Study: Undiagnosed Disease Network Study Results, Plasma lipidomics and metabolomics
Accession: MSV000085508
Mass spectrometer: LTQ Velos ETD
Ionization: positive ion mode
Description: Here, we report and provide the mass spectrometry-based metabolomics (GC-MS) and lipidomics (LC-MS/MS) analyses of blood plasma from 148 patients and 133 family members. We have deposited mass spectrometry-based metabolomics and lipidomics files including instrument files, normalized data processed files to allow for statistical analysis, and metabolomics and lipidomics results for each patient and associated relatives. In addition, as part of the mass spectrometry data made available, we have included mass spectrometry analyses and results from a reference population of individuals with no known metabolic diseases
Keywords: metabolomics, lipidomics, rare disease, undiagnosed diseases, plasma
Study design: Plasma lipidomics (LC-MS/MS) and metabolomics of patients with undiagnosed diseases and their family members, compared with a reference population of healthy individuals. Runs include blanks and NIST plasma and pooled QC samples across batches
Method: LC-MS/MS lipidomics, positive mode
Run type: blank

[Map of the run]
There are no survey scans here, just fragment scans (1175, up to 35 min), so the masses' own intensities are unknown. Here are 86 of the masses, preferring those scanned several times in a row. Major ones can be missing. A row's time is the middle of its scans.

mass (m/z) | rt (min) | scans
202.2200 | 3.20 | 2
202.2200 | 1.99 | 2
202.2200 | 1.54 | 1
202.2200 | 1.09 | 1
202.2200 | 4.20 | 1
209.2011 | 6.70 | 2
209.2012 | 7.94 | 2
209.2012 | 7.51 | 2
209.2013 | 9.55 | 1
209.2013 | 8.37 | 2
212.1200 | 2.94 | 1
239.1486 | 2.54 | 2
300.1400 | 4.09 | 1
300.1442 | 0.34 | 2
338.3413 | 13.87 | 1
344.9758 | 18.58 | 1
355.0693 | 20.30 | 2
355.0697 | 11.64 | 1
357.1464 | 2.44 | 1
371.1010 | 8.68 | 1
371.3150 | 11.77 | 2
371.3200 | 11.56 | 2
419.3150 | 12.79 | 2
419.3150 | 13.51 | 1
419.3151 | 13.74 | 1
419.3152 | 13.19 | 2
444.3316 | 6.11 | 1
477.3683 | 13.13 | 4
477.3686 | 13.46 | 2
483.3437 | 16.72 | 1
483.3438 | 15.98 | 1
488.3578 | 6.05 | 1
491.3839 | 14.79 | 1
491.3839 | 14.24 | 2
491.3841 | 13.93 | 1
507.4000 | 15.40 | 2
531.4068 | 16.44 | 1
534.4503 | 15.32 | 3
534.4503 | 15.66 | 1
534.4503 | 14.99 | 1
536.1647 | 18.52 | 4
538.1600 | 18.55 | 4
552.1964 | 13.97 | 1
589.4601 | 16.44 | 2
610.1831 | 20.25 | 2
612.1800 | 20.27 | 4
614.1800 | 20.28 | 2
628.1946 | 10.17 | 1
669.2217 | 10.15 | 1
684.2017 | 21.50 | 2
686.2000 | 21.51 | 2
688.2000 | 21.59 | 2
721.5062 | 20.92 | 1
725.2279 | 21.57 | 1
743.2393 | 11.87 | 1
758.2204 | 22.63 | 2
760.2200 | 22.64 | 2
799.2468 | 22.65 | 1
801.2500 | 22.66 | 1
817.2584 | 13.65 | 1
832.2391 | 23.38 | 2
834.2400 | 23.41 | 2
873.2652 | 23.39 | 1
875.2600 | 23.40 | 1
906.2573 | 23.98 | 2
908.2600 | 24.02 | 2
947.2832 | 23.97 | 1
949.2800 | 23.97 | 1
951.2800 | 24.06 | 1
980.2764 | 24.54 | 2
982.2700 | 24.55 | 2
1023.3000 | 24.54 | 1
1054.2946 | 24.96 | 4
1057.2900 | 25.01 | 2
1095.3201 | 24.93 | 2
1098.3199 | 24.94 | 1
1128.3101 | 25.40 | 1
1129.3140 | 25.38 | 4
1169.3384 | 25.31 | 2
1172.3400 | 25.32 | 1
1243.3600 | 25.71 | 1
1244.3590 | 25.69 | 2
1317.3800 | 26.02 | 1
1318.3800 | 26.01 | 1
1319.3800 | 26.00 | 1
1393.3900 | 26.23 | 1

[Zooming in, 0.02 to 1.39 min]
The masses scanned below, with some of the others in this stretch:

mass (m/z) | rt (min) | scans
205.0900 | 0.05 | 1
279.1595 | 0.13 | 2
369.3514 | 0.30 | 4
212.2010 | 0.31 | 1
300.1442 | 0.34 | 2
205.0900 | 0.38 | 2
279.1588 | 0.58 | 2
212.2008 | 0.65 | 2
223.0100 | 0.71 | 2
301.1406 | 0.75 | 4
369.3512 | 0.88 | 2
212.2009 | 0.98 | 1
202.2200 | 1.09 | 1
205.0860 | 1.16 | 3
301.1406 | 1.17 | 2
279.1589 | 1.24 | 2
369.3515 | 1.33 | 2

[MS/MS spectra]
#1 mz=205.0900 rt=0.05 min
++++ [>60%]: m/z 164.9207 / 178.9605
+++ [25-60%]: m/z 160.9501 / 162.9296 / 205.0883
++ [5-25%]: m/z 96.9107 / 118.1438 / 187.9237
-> Likely inorganic or metal-containing ion. Estimated probability 0.80.

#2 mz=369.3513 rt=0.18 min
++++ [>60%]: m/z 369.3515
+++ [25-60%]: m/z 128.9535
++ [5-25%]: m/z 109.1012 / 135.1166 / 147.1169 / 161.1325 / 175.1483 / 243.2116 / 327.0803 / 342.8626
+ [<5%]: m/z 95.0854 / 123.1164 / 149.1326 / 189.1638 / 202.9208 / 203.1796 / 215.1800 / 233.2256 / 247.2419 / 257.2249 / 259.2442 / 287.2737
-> Tentatively Cholesterol, CC(C)CCCC(C)C1CCC2C3CC=C4CC(O)CCC4(C)C3CCC12C (C27H46O, [M+H-H2O]+). Estimated probability 0.58.
Ranked candidates for C27H46O [M+H-H2O]+: 0.58 Cholesterol, CC(C)CCCC(C)C1CCC2C3CC=C4CC(O)CCC4(C)C3CCC12C | 0.42 other

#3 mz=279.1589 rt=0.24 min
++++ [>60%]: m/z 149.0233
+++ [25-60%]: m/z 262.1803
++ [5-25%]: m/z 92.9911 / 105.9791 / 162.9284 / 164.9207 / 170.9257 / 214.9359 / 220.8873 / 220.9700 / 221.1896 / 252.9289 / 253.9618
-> C16H23O4+; most likely C16H22O4 as [M+H]+. No structure assigned. Estimated probability 0.90. Class: Benzene and substituted derivatives. A better scan would help confirm this.
Ranked candidates for C16H22O4 [M+H]+: 0.29 Dibutyl phthalate, CCCCOC(=O)c1ccccc1C(=O)OCCCC | 0.09 Diisobutyl phthalate, CC(C)COC(=O)c1ccccc1C(=O)OCC(C)C | 0.06 MEHP, CCCCC(CC)COC(=O)c1ccccc1C(=O)O | 0.04 Octyl hydrogen phthalate, CCCCCCCCOC(=O)c1ccccc1C(=O)O | 0.52 other

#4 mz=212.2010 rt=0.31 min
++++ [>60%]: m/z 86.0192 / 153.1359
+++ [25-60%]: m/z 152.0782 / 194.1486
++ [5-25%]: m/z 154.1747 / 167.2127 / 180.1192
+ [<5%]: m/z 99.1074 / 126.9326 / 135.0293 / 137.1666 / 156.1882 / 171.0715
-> Ion formula probably C13H26NO+. Some main peaks are unassigned, so the spectrum may be mixed.

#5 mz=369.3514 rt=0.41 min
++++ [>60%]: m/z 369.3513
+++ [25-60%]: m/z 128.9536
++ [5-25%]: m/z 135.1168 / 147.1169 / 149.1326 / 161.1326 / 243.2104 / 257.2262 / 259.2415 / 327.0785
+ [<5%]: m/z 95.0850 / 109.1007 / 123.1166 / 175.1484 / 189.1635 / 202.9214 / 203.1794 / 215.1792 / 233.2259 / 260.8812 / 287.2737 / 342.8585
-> Tentatively Cholesterol, CC(C)CCCC(C)C1CCC2C3CC=C4CC(O)CCC4(C)C3CCC12C (C27H46O, [M+H-H2O]+). Estimated probability 0.58.
Ranked candidates for C27H46O [M+H-H2O]+: 0.58 Cholesterol, CC(C)CCCC(C)C1CCC2C3CC=C4CC(O)CCC4(C)C3CCC12C | 0.42 other

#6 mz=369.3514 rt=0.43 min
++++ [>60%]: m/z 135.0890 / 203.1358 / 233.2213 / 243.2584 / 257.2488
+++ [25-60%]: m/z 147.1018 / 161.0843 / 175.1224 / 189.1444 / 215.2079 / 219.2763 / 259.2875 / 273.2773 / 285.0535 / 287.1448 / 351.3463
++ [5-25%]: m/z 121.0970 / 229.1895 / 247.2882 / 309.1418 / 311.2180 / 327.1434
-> Composition C27H45+; not identified further. A better scan would help confirm this. Some main peaks are unassigned, so the spectrum may be mixed.

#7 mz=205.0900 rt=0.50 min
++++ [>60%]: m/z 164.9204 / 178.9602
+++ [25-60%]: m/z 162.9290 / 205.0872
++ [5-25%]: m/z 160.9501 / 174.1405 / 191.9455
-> Likely inorganic or metal-containing ion. Estimated probability 0.80.

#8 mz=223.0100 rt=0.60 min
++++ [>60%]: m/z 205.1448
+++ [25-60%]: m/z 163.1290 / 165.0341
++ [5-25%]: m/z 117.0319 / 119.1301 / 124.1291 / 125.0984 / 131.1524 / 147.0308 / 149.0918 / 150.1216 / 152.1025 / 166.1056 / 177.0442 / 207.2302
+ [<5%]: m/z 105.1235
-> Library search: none. No confident formula.

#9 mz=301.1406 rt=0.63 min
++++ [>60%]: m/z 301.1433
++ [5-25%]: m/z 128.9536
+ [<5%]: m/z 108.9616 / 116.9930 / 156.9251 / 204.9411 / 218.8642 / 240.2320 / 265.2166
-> Composition C16H22NaO4+; not identified further. This ion alone may not settle the call.

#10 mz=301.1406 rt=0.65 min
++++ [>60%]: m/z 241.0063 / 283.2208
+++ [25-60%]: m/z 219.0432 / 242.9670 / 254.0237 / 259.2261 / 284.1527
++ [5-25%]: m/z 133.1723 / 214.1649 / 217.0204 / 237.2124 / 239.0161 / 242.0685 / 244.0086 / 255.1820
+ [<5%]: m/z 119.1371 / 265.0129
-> Composition C16H22NaO4+; not identified further. This ion alone may not settle the call. Some main peaks are unassigned, so the spectrum may be mixed.

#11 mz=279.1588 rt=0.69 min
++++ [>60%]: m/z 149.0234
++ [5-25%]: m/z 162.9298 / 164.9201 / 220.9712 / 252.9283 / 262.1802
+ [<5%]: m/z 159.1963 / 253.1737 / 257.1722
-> C16H23O4+; most likely C16H22O4 as [M+H]+. No structure assigned. A better scan would help confirm this. Estimated probability 0.90.
Ranked candidates for C16H22O4 [M+H]+: 0.29 Dibutyl phthalate, CCCCOC(=O)c1ccccc1C(=O)OCCCC | 0.09 Diisobutyl phthalate, CC(C)COC(=O)c1ccccc1C(=O)OCC(C)C | 0.06 MEHP, CCCCC(CC)COC(=O)c1ccccc1C(=O)O | 0.04 Octyl hydrogen phthalate, CCCCCCCCOC(=O)c1ccccc1C(=O)O | 0.52 other

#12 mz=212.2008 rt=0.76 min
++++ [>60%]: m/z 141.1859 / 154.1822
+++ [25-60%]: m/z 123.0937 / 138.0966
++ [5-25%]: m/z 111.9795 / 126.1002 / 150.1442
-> Ion formula probably C13H26NO+. Some main peaks are unassigned, so the spectrum may be mixed.

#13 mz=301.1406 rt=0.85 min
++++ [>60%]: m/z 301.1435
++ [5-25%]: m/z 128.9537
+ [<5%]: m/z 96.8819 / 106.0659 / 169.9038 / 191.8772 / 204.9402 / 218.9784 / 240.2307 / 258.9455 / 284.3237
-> Composition C16H22NaO4+; not identified further. This ion alone may not settle the call.

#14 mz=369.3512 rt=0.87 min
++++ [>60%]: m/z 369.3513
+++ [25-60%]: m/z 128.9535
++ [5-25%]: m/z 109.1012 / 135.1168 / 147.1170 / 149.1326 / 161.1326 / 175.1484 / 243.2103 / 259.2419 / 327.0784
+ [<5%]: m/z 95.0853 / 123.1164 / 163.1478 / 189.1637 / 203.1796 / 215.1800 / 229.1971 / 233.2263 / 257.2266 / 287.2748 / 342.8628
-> Tentatively Cholesterol, CC(C)CCCC(C)C1CCC2C3CC=C4CC(O)CCC4(C)C3CCC12C (C27H46O, [M+H-H2O]+). Estimated probability 0.58. Class: Steroids and steroid derivatives.
Ranked candidates for C27H46O [M+H-H2O]+: 0.58 Cholesterol, CC(C)CCCC(C)C1CCC2C3CC=C4CC(O)CCC4(C)C3CCC12C | 0.42 other

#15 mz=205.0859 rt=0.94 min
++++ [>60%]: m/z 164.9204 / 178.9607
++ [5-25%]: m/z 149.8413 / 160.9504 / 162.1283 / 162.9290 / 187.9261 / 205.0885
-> Likely inorganic or metal-containing ion. Estimated probability 0.80.

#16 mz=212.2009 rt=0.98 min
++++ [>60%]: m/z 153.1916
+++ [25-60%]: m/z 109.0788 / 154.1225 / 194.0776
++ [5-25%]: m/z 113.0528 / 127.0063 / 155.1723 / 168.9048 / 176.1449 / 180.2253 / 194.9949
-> Ion formula probably C13H26NO+. A better scan would help confirm this. Some main peaks are unassigned, so the spectrum may be mixed.

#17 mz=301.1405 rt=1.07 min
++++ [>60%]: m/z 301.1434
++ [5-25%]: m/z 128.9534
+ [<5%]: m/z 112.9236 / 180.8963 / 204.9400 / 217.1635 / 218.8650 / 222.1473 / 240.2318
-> Composition C16H22NaO4+; not identified further. This ion alone may not settle the call.

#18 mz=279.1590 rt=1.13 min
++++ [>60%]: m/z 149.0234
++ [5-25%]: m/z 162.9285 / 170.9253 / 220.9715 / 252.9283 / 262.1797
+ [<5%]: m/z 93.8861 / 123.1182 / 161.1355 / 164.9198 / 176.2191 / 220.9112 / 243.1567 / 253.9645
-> C16H23O4+; most likely C16H22O4 as [M+H]+. No structure assigned. A better scan would help confirm this. Estimated probability 0.90.
Ranked candidates for C16H22O4 [M+H]+: 0.29 Dibutyl phthalate, CCCCOC(=O)c1ccccc1C(=O)OCCCC | 0.09 Diisobutyl phthalate, CC(C)COC(=O)c1ccccc1C(=O)OCC(C)C | 0.06 MEHP, CCCCC(CC)COC(=O)c1ccccc1C(=O)O | 0.04 Octyl hydrogen phthalate, CCCCCCCCOC(=O)c1ccccc1C(=O)O | 0.52 other

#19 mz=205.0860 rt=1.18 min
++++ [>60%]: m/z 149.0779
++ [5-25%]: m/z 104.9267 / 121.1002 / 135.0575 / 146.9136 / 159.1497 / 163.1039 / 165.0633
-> Ion formula probably C12H13O3+. A better scan would help confirm this. Some main peaks are unassigned, so the spectrum may be mixed.

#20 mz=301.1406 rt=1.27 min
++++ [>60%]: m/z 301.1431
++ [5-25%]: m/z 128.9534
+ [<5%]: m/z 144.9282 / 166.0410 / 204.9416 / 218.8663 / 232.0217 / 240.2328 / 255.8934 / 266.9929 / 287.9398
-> Composition C16H22NaO4+; not identified further. This ion alone may not settle the call.

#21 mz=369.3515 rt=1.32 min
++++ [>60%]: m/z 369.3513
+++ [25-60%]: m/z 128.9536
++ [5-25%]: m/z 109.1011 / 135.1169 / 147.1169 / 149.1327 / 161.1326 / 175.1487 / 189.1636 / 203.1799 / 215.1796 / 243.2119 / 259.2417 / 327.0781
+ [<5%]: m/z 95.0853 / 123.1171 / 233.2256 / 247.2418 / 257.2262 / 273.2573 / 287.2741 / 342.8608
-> Tentatively Cholesterol, CC(C)CCCC(C)C1CCC2C3CC=C4CC(O)CCC4(C)C3CCC12C (C27H46O, [M+H-H2O]+). Estimated probability 0.56.
Ranked candidates for C27H46O [M+H-H2O]+: 0.56 Cholesterol, CC(C)CCCC(C)C1CCC2C3CC=C4CC(O)CCC4(C)C3CCC12C | 0.44 other

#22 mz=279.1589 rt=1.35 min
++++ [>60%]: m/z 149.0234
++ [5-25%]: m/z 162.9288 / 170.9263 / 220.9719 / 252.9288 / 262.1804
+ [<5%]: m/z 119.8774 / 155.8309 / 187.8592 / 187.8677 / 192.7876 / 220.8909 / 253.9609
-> C16H23O4+; most likely C16H22O4 as [M+H]+. No structure assigned. A better scan would help confirm this. Estimated probability 0.91.

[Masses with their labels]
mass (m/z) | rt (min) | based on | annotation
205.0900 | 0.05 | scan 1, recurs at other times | probably an inorganic or metal-containing ion (perhaps background, or a peak's tail)
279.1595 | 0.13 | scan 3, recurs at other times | probably C16H22O4 [M+H]+ (perhaps background, or a peak's tail)
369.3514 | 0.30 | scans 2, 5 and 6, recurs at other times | tentatively Cholesterol, C27H46O [M+H-H2O]+ (perhaps background, or a peak's tail)
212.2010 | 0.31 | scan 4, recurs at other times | tentatively C13H26NO+ (the spectrum may be mixed) (perhaps background, or a peak's tail)
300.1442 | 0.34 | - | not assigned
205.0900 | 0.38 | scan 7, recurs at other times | probably an inorganic or metal-containing ion (perhaps background, or a peak's tail)
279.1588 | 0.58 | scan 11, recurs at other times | probably C16H22O4 [M+H]+ (perhaps background, or a peak's tail)
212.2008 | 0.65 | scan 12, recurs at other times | tentatively C13H26NO+ (the spectrum may be mixed) (perhaps background, or a peak's tail)
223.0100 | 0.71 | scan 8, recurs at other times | not assigned (perhaps background, or a peak's tail)
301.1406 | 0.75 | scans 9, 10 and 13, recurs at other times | probably C16H22NaO4+ (perhaps background, or a peak's tail)
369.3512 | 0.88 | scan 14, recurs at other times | tentatively Cholesterol, C27H46O [M+H-H2O]+ (perhaps background, or a peak's tail)
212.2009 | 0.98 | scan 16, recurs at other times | tentatively C13H26NO+ (the spectrum may be mixed) (perhaps background, or a peak's tail)
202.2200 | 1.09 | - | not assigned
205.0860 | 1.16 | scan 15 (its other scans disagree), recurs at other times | probably an inorganic or metal-containing ion (perhaps background, or a peak's tail)
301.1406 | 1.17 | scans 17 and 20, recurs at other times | probably C16H22NaO4+ (perhaps background, or a peak's tail)
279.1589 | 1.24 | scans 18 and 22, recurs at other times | probably C16H22O4 [M+H]+ (perhaps background, or a peak's tail)
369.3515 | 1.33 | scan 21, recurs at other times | tentatively Cholesterol, C27H46O [M+H-H2O]+ (perhaps background, or a peak's tail)